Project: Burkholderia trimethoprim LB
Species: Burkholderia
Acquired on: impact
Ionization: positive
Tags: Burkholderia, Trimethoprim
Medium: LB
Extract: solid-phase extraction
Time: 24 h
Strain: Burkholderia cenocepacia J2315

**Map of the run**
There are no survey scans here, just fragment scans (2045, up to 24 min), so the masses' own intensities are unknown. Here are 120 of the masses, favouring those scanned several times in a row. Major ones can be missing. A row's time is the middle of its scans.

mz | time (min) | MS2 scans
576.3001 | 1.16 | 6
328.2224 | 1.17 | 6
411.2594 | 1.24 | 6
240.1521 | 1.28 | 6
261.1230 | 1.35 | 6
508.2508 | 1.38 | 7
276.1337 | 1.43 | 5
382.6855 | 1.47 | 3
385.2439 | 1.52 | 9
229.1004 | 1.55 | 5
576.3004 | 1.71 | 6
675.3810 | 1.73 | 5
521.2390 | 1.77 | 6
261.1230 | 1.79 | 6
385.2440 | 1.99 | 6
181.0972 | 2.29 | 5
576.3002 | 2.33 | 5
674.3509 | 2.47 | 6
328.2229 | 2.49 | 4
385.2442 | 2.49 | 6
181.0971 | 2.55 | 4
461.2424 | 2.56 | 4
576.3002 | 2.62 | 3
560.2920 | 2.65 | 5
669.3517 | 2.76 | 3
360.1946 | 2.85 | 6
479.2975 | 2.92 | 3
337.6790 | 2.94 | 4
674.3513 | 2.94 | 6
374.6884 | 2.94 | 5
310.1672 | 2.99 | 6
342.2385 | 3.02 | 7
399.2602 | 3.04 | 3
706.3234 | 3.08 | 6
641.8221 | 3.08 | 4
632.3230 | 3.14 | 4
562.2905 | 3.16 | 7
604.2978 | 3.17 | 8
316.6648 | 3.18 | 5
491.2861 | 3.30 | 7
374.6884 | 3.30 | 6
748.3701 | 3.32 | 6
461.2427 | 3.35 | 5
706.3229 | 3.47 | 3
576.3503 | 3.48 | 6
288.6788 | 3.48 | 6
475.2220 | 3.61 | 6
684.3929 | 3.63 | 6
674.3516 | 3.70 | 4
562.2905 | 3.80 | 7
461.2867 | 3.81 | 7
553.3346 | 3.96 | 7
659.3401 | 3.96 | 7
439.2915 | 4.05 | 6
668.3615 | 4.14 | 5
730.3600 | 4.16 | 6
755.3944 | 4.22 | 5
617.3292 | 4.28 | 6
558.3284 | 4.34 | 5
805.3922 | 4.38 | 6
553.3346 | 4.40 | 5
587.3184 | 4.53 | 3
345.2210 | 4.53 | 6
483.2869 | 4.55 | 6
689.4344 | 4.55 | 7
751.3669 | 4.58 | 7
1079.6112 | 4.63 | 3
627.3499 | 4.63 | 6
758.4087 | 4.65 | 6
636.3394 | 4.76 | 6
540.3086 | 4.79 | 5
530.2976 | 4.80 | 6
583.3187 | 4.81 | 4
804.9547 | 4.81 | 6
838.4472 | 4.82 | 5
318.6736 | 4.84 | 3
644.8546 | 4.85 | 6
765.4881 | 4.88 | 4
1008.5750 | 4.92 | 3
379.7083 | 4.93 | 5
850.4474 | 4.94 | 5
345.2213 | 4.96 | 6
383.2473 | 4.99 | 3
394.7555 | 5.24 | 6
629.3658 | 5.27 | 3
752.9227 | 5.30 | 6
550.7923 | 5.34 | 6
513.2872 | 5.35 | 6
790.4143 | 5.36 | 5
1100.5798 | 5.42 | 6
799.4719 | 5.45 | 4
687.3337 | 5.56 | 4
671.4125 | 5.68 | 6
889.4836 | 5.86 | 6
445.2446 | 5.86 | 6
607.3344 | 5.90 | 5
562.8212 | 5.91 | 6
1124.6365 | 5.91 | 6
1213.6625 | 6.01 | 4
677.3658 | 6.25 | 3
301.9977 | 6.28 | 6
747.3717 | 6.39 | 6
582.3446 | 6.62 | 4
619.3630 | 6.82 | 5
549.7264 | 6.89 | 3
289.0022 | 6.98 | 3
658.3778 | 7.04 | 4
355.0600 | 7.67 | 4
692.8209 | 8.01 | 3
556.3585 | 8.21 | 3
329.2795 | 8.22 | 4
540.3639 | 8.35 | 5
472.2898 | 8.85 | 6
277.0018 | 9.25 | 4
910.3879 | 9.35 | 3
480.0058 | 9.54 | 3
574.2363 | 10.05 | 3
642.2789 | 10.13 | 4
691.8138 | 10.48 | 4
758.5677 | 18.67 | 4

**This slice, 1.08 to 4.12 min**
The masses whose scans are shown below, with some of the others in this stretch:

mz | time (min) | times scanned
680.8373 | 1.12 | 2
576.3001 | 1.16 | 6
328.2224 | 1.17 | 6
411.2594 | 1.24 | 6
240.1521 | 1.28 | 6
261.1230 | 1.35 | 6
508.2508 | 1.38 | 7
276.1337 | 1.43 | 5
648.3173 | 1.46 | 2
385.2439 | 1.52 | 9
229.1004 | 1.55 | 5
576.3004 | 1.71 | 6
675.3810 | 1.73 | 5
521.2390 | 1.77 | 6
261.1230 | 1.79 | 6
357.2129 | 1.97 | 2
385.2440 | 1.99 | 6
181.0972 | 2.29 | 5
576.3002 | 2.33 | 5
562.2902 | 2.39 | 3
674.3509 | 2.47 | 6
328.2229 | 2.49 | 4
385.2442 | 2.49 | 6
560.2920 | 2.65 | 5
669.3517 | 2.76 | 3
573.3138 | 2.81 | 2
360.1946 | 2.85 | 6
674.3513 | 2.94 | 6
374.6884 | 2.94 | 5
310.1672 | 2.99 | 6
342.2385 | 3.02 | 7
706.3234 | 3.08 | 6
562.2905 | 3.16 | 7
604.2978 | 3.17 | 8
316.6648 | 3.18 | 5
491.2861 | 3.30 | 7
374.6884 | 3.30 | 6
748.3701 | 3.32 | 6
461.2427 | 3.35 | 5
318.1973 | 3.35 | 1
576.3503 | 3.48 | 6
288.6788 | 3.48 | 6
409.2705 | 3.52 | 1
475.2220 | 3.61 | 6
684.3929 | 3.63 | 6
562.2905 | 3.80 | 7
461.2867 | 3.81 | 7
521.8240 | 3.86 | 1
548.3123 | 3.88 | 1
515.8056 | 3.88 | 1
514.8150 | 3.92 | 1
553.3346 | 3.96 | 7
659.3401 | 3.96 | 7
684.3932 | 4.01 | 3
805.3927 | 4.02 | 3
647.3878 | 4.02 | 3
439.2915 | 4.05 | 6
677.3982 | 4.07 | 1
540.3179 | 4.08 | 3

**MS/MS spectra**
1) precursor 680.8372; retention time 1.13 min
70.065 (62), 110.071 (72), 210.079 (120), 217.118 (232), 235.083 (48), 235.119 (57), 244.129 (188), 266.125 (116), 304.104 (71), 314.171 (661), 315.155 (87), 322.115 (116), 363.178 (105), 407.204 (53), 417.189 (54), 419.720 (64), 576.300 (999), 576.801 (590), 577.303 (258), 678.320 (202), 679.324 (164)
By mass alone: 110.071 C5H8N3+, 70.065 C4H8N+. No formula scored well. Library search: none.

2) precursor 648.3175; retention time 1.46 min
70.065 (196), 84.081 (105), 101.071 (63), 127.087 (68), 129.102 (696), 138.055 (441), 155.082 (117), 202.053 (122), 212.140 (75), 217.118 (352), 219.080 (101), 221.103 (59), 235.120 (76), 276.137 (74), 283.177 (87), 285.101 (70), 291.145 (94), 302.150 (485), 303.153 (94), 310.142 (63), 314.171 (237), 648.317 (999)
Ion C30H46N7O7S+, likely [M+H]+ of C30H45N7O7S; structure open. Class: Polypeptides.
Annotated peaks:
- m/z 70.065 C4H8N+
- m/z 84.081 C5H10N+
- m/z 101.071 C4H9N2O+
- m/z 127.087 C6H11N2O+
- m/z 129.102 C6H13N2O+
- m/z 138.055 C7H8NO2+
- m/z 155.082 C7H11N2O2+
- m/z 202.053 C8H12NO3S+
- m/z 217.118 C9H17N2O4+
- m/z 235.120 C11H15N4O2+
- m/z 276.137 C11H22N3O3S+
- m/z 283.177 C13H23N4O3+
- m/z 314.171 C14H24N3O5+
- m/z 648.317 C30H46N7O7S+ precursor

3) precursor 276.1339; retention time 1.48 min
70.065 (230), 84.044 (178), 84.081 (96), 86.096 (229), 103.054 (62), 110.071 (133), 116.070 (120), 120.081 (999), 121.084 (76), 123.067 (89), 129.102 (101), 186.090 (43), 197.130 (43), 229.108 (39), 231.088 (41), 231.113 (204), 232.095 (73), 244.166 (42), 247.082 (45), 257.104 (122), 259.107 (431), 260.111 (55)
Composition C14H18N3O3+; not identified further. Class: Carboxylic acids and derivatives. A better scan would help confirm this.
Annotated peaks:
- m/z 70.065 C4H8N+
- m/z 84.044 C4H6NO+ (C10H12N2O2 lost)
- m/z 84.081 C5H10N+ (C9H8N2O3 lost)
- m/z 86.096 C5H12N+ (C9H6N2O3 lost)
- m/z 103.054 C8H7+ (C6H11N3O3 lost)
- m/z 110.071 C5H8N3+ (C9H10O3 lost)
- m/z 116.070 C5H10NO2+ (C9H8N2O lost)
- m/z 120.081 C8H10N+ (C6H8N2O3 lost)
- m/z 129.102 C6H13N2O+ (C8H5NO2 lost)
- m/z 231.113 C13H15N2O2+ (CH3NO lost)
- m/z 259.107 C14H15N2O3+ (NH3 lost)

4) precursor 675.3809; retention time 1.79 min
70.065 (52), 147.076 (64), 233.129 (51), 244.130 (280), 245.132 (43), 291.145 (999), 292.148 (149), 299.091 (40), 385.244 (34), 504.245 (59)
By mass alone: 147.076 C5H11N2O3+, 70.065 C4H8N+. No formula scored well. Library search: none.

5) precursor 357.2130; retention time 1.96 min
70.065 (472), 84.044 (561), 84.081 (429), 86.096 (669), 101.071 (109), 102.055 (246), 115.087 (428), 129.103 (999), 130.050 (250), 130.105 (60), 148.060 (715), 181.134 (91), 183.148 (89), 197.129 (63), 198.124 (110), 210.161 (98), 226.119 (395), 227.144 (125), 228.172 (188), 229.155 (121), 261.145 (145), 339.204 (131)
Ion C16H29N4O5+, likely [M+H]+ of C16H28N4O5; structure open.
Annotated peaks:
- m/z 70.065 C4H8N+
- m/z 84.044 C4H6NO+
- m/z 84.081 C5H10N+
- m/z 86.096 C5H12N+
- m/z 101.071 C4H9N2O+
- m/z 102.055 C4H8NO2+
- m/z 115.087 C5H11N2O+
- m/z 129.103 C6H13N2O+
- m/z 130.050 C5H8NO3+
- m/z 148.060 C5H10NO4+
- m/z 181.134 C10H17N2O+ (C6H12N2O4 lost)
- m/z 197.129 C10H17N2O2+ (C6H12N2O3 lost)
- m/z 198.124 C9H16N3O2+ (C7H13NO3 lost)
- m/z 210.161 C11H20N3O+ (C5H9NO4 lost)
- m/z 226.119 C10H16N3O3+ (C6H13NO2 lost)
- m/z 228.172 C11H22N3O2+ (C5H7NO3 lost)
- m/z 229.155 C11H21N2O3+ (C5H8N2O2 lost)
- m/z 261.145 C11H21N2O5+ (C5H8N2 lost)
- m/z 339.204 C16H27N4O4+ (H2O lost)

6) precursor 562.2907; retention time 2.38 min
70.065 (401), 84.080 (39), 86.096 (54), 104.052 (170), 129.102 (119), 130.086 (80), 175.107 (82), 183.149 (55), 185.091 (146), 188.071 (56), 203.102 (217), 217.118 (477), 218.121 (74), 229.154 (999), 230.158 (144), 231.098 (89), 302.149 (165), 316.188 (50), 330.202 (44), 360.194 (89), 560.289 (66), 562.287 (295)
Ion C24H44N5O8S+, likely [M+H]+ of C24H43N5O8S; structure open.
Annotated peaks:
- m/z 70.065 C4H8N+
- m/z 86.096 C5H12N+
- m/z 104.052 C4H10NS+
- m/z 129.102 C6H13N2O+
- m/z 130.086 C6H12NO2+
- m/z 185.091 C8H13N2O3+
- m/z 188.071 C11H10NO2+
- m/z 203.102 C8H15N2O4+
- m/z 217.118 C9H17N2O4+
- m/z 229.154 C11H21N2O3+
- m/z 231.098 C9H15N2O5+
- m/z 330.202 C15H28N3O5+
- m/z 360.194 C16H30N3O4S+
- m/z 562.287 C24H44N5O8S+ precursor

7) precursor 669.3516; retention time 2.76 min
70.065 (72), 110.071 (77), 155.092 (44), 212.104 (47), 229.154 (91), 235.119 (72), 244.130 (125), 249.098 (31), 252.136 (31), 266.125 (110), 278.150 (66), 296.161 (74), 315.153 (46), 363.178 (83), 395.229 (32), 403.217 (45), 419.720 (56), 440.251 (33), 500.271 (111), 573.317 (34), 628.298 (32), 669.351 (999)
By mass alone: 155.092 C6H11N4O+, 110.071 C5H8N3+, 70.065 C4H8N+. Possible markers: 110.071 (histidine immonium), 70.065 (proline immonium). No formula scored well. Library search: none.

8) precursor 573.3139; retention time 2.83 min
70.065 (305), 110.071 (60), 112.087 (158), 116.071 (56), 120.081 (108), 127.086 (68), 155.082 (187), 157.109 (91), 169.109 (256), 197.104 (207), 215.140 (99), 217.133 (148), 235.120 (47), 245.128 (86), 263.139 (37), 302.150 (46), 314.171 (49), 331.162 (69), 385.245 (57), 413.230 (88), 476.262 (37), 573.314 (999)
[M+H]+ of C27H40N8O6; a weak lead is NC(N)=NCCCC(N)C(=O)NCC(=O)N1CCCC1C(=O)NC(Cc1ccccc1)C(=O)N1CCCC1C(=O)O or something close to it. Class: Polypeptides.
Annotated peaks:
- m/z 70.065 C4H8N+
- m/z 110.071 C5H8N3+
- m/z 112.087 C5H10N3+
- m/z 116.071 C5H10NO2+
- m/z 120.081 C8H10N+
- m/z 127.086 C6H11N2O+
- m/z 155.082 C7H11N2O2+
- m/z 157.109 C6H13N4O+
- m/z 169.109 C7H13N4O+
- m/z 197.104 C8H13N4O2+
- m/z 215.140 C10H19N2O3+
- m/z 217.133 C13H17N2O+
- m/z 235.120 C11H15N4O2+
- m/z 245.128 C14H17N2O2+
- m/z 263.139 C14H19N2O3+
- m/z 302.150 C16H20N3O3+
- m/z 314.171 C14H24N3O5+
- m/z 413.230 C21H29N6O3+ (C6H12N2O3 lost)
- m/z 476.262 C22H34N7O5+ (C5H7NO lost)
- m/z 573.314 C27H41N8O6+ precursor
Chance of each structure for C27H40N8O6 [M+H]+:
- NC(N)=NCCCC(N)C(=O)NCC(=O)N1CCCC1C(=O)NC(Cc1ccccc1)C(=O)N1CCCC1C(=O)O (14%)
- something else (86%)

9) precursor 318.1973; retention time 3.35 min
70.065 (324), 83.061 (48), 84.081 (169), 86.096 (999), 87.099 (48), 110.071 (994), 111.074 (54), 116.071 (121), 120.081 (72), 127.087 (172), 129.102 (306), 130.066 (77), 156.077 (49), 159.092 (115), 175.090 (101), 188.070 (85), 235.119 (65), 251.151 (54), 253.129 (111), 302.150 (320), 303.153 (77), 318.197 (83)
By mass alone: 159.092 C10H11N2+, 130.066 C9H8N+, 129.102 C6H13N2O+, 127.087 C6H11N2O+, 120.081 C8H10N+, 116.071 C5H10NO2+, 110.071 C5H8N3+, 86.096 C5H12N+, 84.081 C5H10N+, 70.065 C4H8N+. Possible markers: 110.071 (histidine immonium), 86.096 (leucine or isoleucine immonium), 84.081 (lysine or pipecolate immonium). No formula scored well. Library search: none.

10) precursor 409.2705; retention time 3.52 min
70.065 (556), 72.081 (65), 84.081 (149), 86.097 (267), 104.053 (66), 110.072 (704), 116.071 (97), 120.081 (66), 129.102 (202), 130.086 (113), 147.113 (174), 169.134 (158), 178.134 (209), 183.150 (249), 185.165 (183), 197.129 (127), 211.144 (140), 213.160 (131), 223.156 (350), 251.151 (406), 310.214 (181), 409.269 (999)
By mass alone: 147.113 C6H15N2O2+, 130.086 C6H12NO2+, 129.102 C6H13N2O+, 120.081 C8H10N+, 116.071 C5H10NO2+, 110.072 C5H8N3+, 86.097 C5H12N+, 84.081 C5H10N+, 72.081 C4H10N+, 70.065 C4H8N+. Possible markers: 110.072 (histidine immonium), 86.097 (leucine or isoleucine immonium), 84.081 (lysine or pipecolate immonium). No formula scored well. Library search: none.

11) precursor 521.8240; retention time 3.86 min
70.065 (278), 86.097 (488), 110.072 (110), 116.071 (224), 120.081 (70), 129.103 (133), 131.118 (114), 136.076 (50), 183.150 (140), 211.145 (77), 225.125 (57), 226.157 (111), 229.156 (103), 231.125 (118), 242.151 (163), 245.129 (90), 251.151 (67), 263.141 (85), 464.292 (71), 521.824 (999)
By mass alone: 136.076 C8H10NO+, 131.118 C6H15N2O+, 129.103 C6H13N2O+, 120.081 C8H10N+, 116.071 C5H10NO2+, 86.097 C5H12N+, 70.065 C4H8N+. Possible markers: 86.097 (leucine or isoleucine immonium), 70.065 (proline immonium). No formula scored well. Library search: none.

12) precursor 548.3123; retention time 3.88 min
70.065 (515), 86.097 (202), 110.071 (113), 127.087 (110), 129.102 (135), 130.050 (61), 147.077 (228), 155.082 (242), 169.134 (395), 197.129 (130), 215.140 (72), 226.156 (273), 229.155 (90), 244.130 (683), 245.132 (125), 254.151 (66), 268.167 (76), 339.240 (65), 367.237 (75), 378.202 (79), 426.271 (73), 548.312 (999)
By mass alone: 169.134 C9H17N2O+, 155.082 C7H11N2O2+, 147.077 C5H11N2O3+, 130.050 C5H8NO3+, 129.102 C6H13N2O+, 127.087 C6H11N2O+, 110.071 C5H8N3+, 86.097 C5H12N+, 70.065 C4H8N+. Possible markers: 110.071 (histidine immonium), 86.097 (leucine or isoleucine immonium), 70.065 (proline immonium). Tentative formulas, best first: C32H42N3O5+, score 0.27. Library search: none.

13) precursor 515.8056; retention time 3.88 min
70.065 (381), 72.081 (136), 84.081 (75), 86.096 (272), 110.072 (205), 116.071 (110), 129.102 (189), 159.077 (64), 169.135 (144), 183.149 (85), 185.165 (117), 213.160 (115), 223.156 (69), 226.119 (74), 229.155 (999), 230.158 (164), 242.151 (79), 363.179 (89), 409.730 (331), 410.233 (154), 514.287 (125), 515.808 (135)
By mass alone: 159.077 C6H11N2O3+, 129.102 C6H13N2O+, 116.071 C5H10NO2+, 110.072 C5H8N3+, 86.096 C5H12N+, 84.081 C5H10N+, 72.081 C4H10N+, 70.065 C4H8N+. Possible markers: 110.072 (histidine immonium), 86.096 (leucine or isoleucine immonium), 70.065 (proline immonium). No formula scored well. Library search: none.

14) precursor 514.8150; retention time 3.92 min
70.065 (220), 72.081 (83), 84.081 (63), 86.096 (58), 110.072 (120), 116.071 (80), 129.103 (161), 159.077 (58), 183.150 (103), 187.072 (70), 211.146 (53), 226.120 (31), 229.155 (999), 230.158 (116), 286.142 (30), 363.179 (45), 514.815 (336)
By mass alone: 129.103 C6H13N2O+, 116.071 C5H10NO2+, 110.072 C5H8N3+, 86.096 C5H12N+, 84.081 C5H10N+, 72.081 C4H10N+, 70.065 C4H8N+. Possible markers: 70.065 (proline immonium). No formula scored well. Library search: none.

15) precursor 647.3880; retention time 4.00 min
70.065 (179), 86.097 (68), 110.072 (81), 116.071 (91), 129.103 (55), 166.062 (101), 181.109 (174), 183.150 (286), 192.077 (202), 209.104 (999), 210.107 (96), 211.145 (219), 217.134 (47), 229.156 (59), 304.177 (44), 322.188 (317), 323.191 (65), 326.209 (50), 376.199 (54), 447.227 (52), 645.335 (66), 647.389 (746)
Ion C31H51N8O7+, likely [M+H]+ of C31H50N8O7; structure open. Class: Polypeptides.
Annotated peaks:
- m/z 70.065 C4H8N+
- m/z 86.097 C5H12N+
- m/z 110.072 C5H8N3+
- m/z 116.071 C5H10NO2+
- m/z 129.103 C6H13N2O+
- m/z 166.062 C7H8N3O2+
- m/z 181.109 C8H13N4O+
- m/z 192.077 C9H10N3O2+
- m/z 209.104 C9H13N4O2+
- m/z 211.145 C11H19N2O2+
- m/z 217.134 C13H17N2O+
- m/z 229.156 C11H21N2O3+
- m/z 304.177 C15H22N5O2+
- m/z 326.209 C17H24N7+
- m/z 647.389 C31H51N8O7+ precursor

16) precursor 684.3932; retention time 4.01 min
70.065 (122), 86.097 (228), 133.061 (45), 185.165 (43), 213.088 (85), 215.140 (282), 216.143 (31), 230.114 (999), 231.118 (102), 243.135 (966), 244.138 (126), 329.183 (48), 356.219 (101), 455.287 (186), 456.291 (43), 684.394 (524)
Ion C31H54N7O10+, likely [M+H]+ of C31H53N7O10; structure open. Class: Carboxylic acids and derivatives.
Annotated peaks:
- m/z 70.065 C4H8N+
- m/z 86.097 C5H12N+
- m/z 133.061 C4H9N2O3+
- m/z 185.165 C10H21N2O+
- m/z 215.140 C10H19N2O3+
- m/z 455.287 C22H39N4O6+
- m/z 684.394 C31H54N7O10+ precursor

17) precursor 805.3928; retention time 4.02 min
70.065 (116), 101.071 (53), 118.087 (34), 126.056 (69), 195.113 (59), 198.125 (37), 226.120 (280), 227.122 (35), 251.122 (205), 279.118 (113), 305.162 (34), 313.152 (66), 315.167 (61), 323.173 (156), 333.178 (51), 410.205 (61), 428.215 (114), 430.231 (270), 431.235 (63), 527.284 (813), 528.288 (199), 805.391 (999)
Ion C37H57N8O10S+, likely [M+H]+ of C37H56N8O10S; structure open.
Annotated peaks:
- m/z 70.065 C4H8N+
- m/z 101.071 C4H9N2O+
- m/z 118.087 C5H12NO2+
- m/z 126.056 C6H8NO2+
- m/z 198.125 C9H16N3O2+
- m/z 279.118 C22H15+
- m/z 323.173 C16H19N8+
- m/z 805.391 C37H57N8O10S+ precursor
Chance of each structure for C37H56N8O10S [M+H]+:
- CSCCC(N)C(=O)NC(Cc1ccccc1)C(=O)N1CCCC1C(=O)N1CCCC1C(=O)NC(CCC(N)=O)C(=O)NC(CO)C(=O)NC(C(=O)O)C(C)C (in silico) (19%)
- something else (81%)

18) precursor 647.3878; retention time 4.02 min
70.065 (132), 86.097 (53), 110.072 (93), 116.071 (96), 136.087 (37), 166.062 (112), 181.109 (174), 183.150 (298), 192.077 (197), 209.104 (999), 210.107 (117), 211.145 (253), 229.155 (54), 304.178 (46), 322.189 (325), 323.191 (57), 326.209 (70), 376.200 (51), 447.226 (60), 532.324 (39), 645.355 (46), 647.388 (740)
Ion C31H51N8O7+, likely [M+H]+ of C31H50N8O7; structure open. Class: Polypeptides.
Annotated peaks:
- m/z 70.065 C4H8N+
- m/z 86.097 C5H12N+
- m/z 110.072 C5H8N3+
- m/z 116.071 C5H10NO2+
- m/z 166.062 C7H8N3O2+
- m/z 181.109 C8H13N4O+
- m/z 192.077 C9H10N3O2+
- m/z 209.104 C9H13N4O2+
- m/z 211.145 C11H19N2O2+
- m/z 229.155 C11H21N2O3+
- m/z 304.178 C15H22N5O2+
- m/z 647.388 C31H51N8O7+ precursor

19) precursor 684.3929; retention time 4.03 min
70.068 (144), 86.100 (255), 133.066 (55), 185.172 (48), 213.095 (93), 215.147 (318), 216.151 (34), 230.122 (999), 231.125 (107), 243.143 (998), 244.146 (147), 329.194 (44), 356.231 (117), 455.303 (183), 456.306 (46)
Composition C31H54N7O10+; not identified further. A better scan would help confirm this.

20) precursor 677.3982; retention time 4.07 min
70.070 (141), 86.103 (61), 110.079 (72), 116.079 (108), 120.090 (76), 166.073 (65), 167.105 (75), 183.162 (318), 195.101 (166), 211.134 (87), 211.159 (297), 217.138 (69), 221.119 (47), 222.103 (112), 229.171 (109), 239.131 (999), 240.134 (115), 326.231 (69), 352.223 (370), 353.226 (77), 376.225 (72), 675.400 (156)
Ion C32H53N8O8+, likely [M+H]+ of C32H52N8O8; structure open. Class: Polypeptides. A better scan would help confirm this.
Annotated peaks:
- m/z 166.073 C6H8N5O+
- m/z 195.101 C11H15O3+
- m/z 211.134 C12H19O3+
- m/z 222.103 C14H12N3+
- m/z 229.171 C15H21N2+
- m/z 239.131 C16H17NO+•
- m/z 326.231 C14H28N7O2+
- m/z 352.223 C18H30N3O4+

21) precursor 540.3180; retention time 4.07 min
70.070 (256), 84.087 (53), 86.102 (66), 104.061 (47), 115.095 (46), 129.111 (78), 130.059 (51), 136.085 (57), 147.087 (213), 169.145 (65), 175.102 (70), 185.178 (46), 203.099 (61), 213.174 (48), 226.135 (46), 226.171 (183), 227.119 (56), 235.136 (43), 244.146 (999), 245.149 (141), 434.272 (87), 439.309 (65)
Composition C29H42N5O5+; not identified further. This ion alone may not settle the call.
Annotated peaks:
- m/z 147.087 C4H11N4O2+
- m/z 169.145 C8H17N4+
- m/z 226.171 C17H22+•
- m/z 227.119 C14H15N2O+
- m/z 244.146 C16H20O2+•

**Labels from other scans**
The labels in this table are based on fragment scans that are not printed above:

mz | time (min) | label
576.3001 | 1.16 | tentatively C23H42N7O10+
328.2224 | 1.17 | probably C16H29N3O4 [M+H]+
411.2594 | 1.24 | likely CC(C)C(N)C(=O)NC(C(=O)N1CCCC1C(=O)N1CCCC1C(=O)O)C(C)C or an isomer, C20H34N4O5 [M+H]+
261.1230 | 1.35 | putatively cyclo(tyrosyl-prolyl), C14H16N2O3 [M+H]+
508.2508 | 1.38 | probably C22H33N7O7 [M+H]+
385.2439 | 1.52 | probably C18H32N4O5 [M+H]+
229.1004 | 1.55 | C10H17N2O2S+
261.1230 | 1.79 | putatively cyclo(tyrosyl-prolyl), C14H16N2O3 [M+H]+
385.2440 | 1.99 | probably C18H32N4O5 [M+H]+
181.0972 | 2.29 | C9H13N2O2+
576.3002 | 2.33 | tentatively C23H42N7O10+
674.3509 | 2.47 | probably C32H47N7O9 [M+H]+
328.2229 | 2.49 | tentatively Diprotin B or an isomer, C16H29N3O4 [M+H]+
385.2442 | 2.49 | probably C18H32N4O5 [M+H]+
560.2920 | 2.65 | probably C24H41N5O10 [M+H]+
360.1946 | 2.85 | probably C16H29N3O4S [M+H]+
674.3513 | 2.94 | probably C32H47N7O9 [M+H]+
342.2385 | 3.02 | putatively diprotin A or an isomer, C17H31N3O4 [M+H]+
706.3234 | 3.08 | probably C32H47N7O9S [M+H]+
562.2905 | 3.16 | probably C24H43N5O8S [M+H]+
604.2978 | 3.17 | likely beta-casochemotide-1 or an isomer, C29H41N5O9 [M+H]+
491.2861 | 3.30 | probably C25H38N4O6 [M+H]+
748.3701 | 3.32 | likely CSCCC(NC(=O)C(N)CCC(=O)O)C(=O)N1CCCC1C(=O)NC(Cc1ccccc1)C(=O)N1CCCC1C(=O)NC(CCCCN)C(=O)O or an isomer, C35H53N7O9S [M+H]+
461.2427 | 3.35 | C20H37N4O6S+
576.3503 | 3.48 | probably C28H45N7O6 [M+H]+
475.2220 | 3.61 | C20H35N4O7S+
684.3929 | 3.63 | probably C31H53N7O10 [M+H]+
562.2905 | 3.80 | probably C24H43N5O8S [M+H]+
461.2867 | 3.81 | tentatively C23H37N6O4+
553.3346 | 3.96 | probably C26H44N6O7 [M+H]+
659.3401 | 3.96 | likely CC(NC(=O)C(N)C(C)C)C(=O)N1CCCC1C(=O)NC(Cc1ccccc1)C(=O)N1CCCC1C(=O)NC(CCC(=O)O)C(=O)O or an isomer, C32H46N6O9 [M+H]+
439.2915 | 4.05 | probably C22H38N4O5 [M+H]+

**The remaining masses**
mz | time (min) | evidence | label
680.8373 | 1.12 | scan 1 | unlabelled
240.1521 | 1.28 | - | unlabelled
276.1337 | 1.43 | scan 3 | probably C14H18N3O3+
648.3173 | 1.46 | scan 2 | probably C30H45N7O7S [M+H]+
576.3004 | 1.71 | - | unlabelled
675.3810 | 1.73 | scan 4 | unlabelled
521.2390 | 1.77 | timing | probably [2M+H]+ of the molecule that gives 261.1230 (putatively cyclo(tyrosyl-prolyl))
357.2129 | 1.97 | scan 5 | probably C16H28N4O5 [M+H]+
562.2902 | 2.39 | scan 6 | probably C24H43N5O8S [M+H]+
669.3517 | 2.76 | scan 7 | unlabelled
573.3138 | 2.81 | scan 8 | tentatively NC(N)=NCCCC(N)C(=O)NCC(=O)N1CCCC1C(=O)NC(Cc1ccccc1)C(=O)N1CCCC1C(=O)O or an isomer, C27H40N8O6 [M+H]+
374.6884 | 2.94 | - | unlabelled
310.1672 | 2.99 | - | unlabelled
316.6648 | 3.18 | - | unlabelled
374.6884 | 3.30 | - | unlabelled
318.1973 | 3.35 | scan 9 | unlabelled
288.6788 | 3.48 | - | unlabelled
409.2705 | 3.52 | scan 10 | unlabelled
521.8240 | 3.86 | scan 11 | unlabelled
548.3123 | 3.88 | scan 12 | unlabelled
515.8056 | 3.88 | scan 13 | unlabelled
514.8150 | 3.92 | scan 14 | unlabelled
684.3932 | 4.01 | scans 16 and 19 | probably C31H53N7O10 [M+H]+
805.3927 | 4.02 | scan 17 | probably C37H56N8O10S [M+H]+
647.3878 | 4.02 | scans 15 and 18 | probably C31H50N8O7 [M+H]+
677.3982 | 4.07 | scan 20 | probably C32H52N8O8 [M+H]+
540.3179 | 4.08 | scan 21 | probably C29H42N5O5+

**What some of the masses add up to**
- At 1.79 min, 2 masses probably come from one molecule, putatively cyclo(tyrosyl-prolyl) (C14H16N2O3): 261.1230 [M+H]+ and 521.2390 [2M+H]+.